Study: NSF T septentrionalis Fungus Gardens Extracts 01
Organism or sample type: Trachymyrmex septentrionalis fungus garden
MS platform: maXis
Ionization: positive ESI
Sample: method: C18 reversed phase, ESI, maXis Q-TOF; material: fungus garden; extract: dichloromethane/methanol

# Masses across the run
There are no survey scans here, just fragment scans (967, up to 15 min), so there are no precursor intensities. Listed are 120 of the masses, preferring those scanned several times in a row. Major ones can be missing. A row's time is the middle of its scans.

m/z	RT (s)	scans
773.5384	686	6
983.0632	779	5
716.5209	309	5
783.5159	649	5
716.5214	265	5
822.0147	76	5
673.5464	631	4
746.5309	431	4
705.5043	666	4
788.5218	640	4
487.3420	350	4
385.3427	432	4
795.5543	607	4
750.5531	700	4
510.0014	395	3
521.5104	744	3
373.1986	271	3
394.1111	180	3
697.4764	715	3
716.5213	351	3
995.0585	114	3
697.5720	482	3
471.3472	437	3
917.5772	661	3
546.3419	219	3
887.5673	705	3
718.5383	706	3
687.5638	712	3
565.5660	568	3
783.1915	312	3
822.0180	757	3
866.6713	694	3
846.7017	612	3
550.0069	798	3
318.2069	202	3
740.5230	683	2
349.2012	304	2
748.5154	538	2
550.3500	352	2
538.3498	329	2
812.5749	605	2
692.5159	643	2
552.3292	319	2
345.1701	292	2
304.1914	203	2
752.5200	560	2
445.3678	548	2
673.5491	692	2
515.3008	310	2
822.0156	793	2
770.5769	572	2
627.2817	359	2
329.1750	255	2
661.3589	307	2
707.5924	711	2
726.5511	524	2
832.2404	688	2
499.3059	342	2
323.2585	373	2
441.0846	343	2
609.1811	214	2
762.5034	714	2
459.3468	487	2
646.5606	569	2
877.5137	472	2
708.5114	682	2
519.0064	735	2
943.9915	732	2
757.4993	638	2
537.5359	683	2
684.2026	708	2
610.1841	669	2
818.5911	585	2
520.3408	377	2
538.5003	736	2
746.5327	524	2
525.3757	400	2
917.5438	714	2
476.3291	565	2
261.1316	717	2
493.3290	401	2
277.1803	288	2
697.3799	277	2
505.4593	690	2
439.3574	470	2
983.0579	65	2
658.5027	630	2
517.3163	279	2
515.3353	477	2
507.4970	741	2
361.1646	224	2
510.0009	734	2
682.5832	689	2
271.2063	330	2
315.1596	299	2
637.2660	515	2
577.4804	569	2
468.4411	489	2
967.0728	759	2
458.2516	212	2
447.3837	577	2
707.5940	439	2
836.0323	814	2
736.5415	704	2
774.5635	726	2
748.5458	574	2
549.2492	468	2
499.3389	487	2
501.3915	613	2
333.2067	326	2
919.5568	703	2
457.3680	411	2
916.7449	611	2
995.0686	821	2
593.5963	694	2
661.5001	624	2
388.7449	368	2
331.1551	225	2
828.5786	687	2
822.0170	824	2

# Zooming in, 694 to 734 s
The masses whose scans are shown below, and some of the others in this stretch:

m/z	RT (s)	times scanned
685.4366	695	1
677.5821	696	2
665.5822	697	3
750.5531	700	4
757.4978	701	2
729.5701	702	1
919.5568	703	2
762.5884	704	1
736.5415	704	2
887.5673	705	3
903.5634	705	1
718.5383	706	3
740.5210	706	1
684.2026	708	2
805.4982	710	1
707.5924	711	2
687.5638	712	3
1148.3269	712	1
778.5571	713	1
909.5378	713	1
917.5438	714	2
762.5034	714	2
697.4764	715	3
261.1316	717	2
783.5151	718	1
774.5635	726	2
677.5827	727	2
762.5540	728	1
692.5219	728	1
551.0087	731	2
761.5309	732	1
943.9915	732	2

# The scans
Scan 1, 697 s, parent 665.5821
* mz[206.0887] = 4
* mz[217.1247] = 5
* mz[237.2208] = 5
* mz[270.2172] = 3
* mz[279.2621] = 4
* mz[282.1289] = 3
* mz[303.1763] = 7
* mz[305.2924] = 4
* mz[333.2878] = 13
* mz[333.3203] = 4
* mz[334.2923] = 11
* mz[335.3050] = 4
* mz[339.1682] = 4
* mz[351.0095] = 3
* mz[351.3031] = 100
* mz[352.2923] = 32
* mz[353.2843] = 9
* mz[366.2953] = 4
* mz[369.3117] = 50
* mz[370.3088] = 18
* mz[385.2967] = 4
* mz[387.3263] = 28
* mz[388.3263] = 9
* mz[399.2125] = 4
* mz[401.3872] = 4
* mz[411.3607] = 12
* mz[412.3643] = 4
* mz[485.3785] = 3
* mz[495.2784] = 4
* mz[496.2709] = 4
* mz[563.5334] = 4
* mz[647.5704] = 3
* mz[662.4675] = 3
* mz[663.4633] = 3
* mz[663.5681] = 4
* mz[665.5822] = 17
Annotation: Likely formula C40H76N2O5 ([M+H]+, ion C40H77N2O5+). Estimated probability 0.94.
Structure candidates for C40H76N2O5 [M+H]+, most likely first: CCCCCCCCCCCCCC(CC(=O)NC(CCCN)C(=O)O)OC(=O)CCCCCCCCCC1CC1CCCCCC (0.21); CCCCCCCCCC=CCCCCCCCC(=O)OC(CCCCCCCC)CCCCCCC(=O)NC(CCCN)C(=O)O (0.18); other (0.61)
Peak assignments: 237.2208 = C16H29O+; 351.3031 = C26H39+; 353.2843 = C25H37O+; 369.3117 = C21H41N2O3+; 401.3872 = C27H49N2+; 665.5822 = precursor

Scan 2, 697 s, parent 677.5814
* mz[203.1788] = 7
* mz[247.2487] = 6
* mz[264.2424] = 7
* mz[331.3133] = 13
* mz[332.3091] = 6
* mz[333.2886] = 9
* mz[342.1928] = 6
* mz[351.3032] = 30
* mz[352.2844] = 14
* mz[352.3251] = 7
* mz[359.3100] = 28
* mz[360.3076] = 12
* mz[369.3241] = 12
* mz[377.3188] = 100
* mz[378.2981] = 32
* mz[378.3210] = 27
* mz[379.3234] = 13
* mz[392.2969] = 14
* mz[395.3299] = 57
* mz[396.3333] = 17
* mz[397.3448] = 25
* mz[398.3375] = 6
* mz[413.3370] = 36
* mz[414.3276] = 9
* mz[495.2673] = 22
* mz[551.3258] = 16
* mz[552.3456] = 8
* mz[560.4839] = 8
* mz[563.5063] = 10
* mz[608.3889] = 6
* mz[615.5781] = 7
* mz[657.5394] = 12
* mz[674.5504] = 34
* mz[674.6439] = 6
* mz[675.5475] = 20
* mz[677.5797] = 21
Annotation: Ion formula C41H77N2O5+; adduct and structure open. A better scan would help confirm this.

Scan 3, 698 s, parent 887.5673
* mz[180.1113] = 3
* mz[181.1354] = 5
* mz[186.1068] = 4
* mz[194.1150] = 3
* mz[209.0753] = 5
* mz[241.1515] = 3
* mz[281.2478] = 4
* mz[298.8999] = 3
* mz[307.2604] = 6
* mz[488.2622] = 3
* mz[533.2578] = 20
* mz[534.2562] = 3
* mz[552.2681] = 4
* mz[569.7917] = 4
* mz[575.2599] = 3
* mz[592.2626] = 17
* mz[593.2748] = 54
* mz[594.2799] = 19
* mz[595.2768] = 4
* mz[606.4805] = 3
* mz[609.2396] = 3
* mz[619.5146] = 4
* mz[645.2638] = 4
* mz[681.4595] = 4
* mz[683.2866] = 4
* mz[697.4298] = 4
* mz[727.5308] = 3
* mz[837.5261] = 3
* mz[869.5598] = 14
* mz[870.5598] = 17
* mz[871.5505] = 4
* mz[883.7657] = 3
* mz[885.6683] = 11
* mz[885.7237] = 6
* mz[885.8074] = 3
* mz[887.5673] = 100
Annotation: Ion formula probably C55H75N4O6+. Estimated probability 0.81.
Peak assignments: 241.1515 = C7H21N4O5+; 281.2478 = C18H33O2+; 307.2604 = C18H33N3O+•; 533.2578 = C35H35NO4+•; 593.2748 = C35H37N4O5+; 697.4298 = C42H57N4O5+; 869.5598 = C55H73N4O5+; 887.5673 = precursor

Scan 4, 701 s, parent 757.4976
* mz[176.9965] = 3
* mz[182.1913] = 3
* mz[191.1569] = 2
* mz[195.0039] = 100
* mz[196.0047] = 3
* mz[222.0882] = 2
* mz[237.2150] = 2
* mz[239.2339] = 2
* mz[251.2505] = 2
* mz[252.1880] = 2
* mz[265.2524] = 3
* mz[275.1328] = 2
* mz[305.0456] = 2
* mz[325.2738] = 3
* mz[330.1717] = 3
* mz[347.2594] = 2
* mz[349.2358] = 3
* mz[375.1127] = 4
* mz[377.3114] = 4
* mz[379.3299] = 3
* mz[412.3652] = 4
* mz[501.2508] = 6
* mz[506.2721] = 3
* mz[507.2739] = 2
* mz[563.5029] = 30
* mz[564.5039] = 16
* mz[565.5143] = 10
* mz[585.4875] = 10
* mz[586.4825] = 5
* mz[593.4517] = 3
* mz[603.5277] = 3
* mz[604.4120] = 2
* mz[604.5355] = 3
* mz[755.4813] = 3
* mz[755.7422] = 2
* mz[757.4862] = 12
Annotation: Ion formula C39H75NaO10P+; adduct and structure open.

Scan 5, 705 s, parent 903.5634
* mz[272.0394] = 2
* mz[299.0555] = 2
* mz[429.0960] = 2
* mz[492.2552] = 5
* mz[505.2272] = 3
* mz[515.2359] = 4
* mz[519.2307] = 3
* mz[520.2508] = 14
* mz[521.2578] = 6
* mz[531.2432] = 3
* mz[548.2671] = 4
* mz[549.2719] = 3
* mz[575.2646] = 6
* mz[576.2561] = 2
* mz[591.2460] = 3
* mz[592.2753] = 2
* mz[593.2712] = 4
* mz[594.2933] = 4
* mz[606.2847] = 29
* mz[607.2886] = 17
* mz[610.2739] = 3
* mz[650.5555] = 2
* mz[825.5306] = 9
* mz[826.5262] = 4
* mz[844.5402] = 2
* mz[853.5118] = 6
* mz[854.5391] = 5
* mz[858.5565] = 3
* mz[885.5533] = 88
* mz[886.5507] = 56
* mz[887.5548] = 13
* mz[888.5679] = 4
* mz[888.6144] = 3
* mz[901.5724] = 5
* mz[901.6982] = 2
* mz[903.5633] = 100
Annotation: Ion formula C55H75N4O7+; adduct and structure open. A better scan would help confirm this. Estimated probability 0.97.
Peak assignments: 575.2646 = C35H35N4O4+; 594.2933 = C36H40N3O5+; 606.2847 = C38H40NO6+; 607.2886 = C36H39N4O5+; 825.5306 = C53H69N4O4+; 885.5533 = C55H73N4O6+; 903.5633 = precursor

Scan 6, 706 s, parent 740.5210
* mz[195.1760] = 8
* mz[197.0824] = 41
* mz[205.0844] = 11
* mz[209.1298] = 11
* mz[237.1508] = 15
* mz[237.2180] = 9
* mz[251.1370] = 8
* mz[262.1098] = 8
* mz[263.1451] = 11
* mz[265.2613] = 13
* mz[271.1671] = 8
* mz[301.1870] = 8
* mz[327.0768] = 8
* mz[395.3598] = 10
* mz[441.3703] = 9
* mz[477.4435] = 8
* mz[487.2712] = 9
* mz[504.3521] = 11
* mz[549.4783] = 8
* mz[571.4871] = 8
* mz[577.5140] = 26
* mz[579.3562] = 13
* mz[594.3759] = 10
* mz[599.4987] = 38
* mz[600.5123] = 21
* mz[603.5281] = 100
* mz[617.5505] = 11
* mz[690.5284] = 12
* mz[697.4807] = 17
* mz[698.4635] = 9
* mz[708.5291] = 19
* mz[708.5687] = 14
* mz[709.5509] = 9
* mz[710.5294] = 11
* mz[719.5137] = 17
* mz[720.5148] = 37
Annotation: Ion formula C39H76NNaO8P+; adduct and structure open. This ion alone may not settle the call.

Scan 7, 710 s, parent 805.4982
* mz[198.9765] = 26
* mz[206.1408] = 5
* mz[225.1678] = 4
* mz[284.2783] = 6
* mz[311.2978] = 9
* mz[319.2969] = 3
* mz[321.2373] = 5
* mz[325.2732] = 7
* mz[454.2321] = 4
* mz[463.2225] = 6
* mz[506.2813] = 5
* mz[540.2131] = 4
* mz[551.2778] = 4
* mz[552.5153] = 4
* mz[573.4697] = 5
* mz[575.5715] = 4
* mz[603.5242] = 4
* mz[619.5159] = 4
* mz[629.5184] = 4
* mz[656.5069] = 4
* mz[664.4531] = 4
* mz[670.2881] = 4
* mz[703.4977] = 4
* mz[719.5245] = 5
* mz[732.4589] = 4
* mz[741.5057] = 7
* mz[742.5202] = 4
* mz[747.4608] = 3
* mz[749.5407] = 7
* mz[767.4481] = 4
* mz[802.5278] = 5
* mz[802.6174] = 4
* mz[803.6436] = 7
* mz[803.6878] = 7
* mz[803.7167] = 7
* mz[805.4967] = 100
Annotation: Ion formula probably C43H75NaO10P+.

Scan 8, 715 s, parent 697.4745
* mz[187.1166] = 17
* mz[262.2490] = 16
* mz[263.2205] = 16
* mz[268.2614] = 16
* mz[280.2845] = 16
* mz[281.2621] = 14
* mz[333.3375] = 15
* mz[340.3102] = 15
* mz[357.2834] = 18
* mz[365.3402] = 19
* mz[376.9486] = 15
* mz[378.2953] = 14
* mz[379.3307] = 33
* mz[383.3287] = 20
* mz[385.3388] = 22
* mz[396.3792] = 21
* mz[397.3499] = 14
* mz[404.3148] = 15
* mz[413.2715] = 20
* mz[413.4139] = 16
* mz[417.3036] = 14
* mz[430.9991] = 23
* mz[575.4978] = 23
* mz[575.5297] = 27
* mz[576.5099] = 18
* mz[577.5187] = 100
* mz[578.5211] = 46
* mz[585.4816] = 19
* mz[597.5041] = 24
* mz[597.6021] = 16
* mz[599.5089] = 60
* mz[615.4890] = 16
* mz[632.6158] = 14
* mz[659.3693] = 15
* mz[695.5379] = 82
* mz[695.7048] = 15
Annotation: Ion formula probably C37H71NaO8P+. A better scan would help confirm this.

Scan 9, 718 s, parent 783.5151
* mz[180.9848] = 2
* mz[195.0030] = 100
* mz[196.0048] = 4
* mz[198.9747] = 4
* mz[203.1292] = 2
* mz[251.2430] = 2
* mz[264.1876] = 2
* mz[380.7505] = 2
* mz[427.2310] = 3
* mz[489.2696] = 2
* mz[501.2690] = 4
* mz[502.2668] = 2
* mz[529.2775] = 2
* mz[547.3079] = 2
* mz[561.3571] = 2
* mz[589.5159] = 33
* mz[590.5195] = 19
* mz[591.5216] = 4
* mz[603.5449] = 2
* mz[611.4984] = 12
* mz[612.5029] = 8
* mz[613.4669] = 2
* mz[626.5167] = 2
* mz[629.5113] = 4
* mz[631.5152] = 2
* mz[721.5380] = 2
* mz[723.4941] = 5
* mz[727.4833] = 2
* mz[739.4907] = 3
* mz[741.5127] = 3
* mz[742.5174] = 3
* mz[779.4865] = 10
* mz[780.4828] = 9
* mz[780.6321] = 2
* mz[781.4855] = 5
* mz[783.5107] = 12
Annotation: Likely formula C41H77O10P ([M+Na]+, ion C41H77NaO10P+). Estimated probability 0.86.
Peak assignments: 195.0030 = C3H9NaO6P+; 783.5107 = precursor

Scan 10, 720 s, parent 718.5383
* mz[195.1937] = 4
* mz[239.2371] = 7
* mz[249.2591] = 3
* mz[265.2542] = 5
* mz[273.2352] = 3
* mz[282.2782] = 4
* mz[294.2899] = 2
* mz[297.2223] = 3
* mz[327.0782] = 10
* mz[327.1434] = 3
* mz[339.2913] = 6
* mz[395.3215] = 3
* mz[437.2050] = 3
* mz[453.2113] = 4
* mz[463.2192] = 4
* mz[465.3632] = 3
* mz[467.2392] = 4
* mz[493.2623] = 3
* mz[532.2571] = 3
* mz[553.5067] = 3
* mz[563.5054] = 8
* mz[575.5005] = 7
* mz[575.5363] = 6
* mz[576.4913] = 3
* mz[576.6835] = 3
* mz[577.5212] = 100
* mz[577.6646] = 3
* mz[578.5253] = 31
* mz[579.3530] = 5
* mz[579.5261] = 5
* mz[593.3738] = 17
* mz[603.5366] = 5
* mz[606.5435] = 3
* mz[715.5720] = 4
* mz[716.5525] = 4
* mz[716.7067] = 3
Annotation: phosphatidylethanolamine; PE 34:1; C39H76NO8P; [M+H]+.
Peak assignments: 239.2371 = C16H31O+; 282.2782 = C18H36NO+; 563.5054 = C36H67O4+; 575.5005 = C37H67O4+; 577.5212 = C37H69O4+

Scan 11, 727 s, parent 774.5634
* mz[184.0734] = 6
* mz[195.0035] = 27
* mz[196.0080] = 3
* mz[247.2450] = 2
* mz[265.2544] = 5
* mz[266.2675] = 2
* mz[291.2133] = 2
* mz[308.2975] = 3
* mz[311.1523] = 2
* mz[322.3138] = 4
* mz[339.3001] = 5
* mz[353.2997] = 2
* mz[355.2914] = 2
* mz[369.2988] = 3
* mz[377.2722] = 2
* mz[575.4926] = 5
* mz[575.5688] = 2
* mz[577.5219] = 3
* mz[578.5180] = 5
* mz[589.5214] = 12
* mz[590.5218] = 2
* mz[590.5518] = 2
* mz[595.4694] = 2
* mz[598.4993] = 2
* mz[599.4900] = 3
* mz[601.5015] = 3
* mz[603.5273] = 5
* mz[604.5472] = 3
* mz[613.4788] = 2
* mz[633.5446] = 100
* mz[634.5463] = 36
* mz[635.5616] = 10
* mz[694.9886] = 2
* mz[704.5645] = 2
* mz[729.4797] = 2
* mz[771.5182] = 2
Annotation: Ion formula probably C42H81NO9P+. Estimated probability 0.81.
Peak assignments: 184.0734 = C5H15NO4P+; 633.5446 = C40H73O5+; 635.5616 = C40H75O5+

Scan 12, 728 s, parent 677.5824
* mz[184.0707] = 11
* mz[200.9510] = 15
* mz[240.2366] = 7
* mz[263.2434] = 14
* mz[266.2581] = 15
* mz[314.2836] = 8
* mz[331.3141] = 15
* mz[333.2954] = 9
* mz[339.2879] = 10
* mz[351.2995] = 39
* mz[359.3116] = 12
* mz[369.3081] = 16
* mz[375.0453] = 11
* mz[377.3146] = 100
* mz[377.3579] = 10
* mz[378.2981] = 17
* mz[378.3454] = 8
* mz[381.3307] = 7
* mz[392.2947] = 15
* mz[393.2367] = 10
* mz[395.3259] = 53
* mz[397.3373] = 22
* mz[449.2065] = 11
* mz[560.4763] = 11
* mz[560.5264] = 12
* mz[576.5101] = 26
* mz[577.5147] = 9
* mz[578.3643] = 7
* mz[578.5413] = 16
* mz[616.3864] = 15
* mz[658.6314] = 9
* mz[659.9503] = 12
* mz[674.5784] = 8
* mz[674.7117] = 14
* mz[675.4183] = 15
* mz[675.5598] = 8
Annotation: [M+H]+ of C41H76N2O5; a weak lead is CCCCCC=CCC=CCCCCCCCCCC(=O)OC(CCCCCCCC)CCCCCCC(=O)NC(CCCN)C(=O)O or something close to it. A better scan would help confirm this. Estimated probability 0.51.
Structure candidates for C41H76N2O5 [M+H]+, most likely first: CCCCCC=CCC=CCCCCCCCCCC(=O)OC(CCCCCCCC)CCCCCCC(=O)NC(CCCN)C(=O)O (0.22); CCCCCC=CCC=CCCCCCCCCCC(=O)OC(CCCCCCC)CCCCCCCC(=O)NC(CCCN)C(=O)O (in silico) (0.03); other (0.75)
Peak assignments: 314.2836 = C22H36N+; 339.2879 = C21H39O3+; 351.2995 = C21H39N2O2+; 377.3146 = C23H41N2O2+; 378.2981 = C23H40NO3+; 395.3259 = C23H43N2O3+; 576.5101 = C37H68O4+•

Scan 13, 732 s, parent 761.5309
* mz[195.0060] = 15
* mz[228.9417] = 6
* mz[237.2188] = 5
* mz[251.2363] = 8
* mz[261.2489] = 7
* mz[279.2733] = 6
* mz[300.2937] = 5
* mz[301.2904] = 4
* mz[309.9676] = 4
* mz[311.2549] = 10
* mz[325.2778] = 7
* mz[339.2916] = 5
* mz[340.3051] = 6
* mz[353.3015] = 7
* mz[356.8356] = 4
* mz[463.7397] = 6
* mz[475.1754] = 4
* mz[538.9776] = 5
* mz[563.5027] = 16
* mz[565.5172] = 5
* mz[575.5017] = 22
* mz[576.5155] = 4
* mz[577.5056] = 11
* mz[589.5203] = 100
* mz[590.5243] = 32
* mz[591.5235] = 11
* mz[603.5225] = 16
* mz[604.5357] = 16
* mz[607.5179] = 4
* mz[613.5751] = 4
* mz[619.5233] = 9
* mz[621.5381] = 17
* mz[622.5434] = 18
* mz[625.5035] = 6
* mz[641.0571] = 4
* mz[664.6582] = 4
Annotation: Likely formula C41H77O10P ([M+H]+, ion C41H78O10P+). Estimated probability 0.95.
Peak assignments: 195.0060 = C5H8O6P+; 251.2363 = C17H31O+; 563.5027 = C36H67O4+; 565.5172 = C36H69O4+; 575.5017 = C37H67O4+; 577.5056 = C33H69O7+; 589.5203 = C38H69O4+; 607.5179 = C38H72O3P+; 613.5751 = C38H77O5+; 619.5233 = C39H72O3P+; 621.5381 = C39H74O3P+; 625.5035 = C37H69O7+

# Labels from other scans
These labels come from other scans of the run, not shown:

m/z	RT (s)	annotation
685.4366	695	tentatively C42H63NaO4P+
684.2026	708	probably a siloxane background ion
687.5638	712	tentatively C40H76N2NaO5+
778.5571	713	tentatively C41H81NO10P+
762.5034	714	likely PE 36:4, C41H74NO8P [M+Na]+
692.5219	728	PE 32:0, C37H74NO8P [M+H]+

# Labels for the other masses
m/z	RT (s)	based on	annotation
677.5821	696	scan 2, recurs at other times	probably C41H77N2O5+ (perhaps background, or a peak's tail)
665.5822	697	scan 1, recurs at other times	probably C40H76N2O5 [M+H]+ (perhaps background, or a peak's tail)
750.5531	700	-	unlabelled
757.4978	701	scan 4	probably C39H75NaO10P+
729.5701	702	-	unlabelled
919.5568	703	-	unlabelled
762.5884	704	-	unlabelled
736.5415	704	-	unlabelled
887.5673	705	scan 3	tentatively C55H75N4O6+
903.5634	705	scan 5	probably C55H75N4O7+
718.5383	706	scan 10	PE 34:1, C39H76NO8P [M+H]+
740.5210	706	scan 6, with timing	probably [M+Na]+ of the molecule that gives 718.5383 (PE 34:1)
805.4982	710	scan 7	tentatively C43H75NaO10P+
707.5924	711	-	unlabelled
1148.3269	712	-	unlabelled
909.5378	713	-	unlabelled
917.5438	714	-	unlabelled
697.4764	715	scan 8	tentatively C37H71NaO8P+
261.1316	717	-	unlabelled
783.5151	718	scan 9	probably C41H77O10P [M+Na]+
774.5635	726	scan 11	tentatively C42H81NO9P+
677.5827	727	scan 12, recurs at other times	tentatively CCCCCC=CCC=CCCCCCCCCCC(=O)OC(CCCCCCCC)CCCCCCC(=O)NC(CCCN)C(=O)O or an isomer, C41H76N2O5 [M+H]+ (perhaps background, or a peak's tail)
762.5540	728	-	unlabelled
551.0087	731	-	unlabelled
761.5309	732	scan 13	probably C41H77O10P [M+H]+
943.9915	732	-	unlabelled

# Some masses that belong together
- At 706 s, 2 masses probably come from one molecule, PE 34:1 (C39H76NO8P): 718.5383 [M+H]+ and 740.5210 [M+Na]+.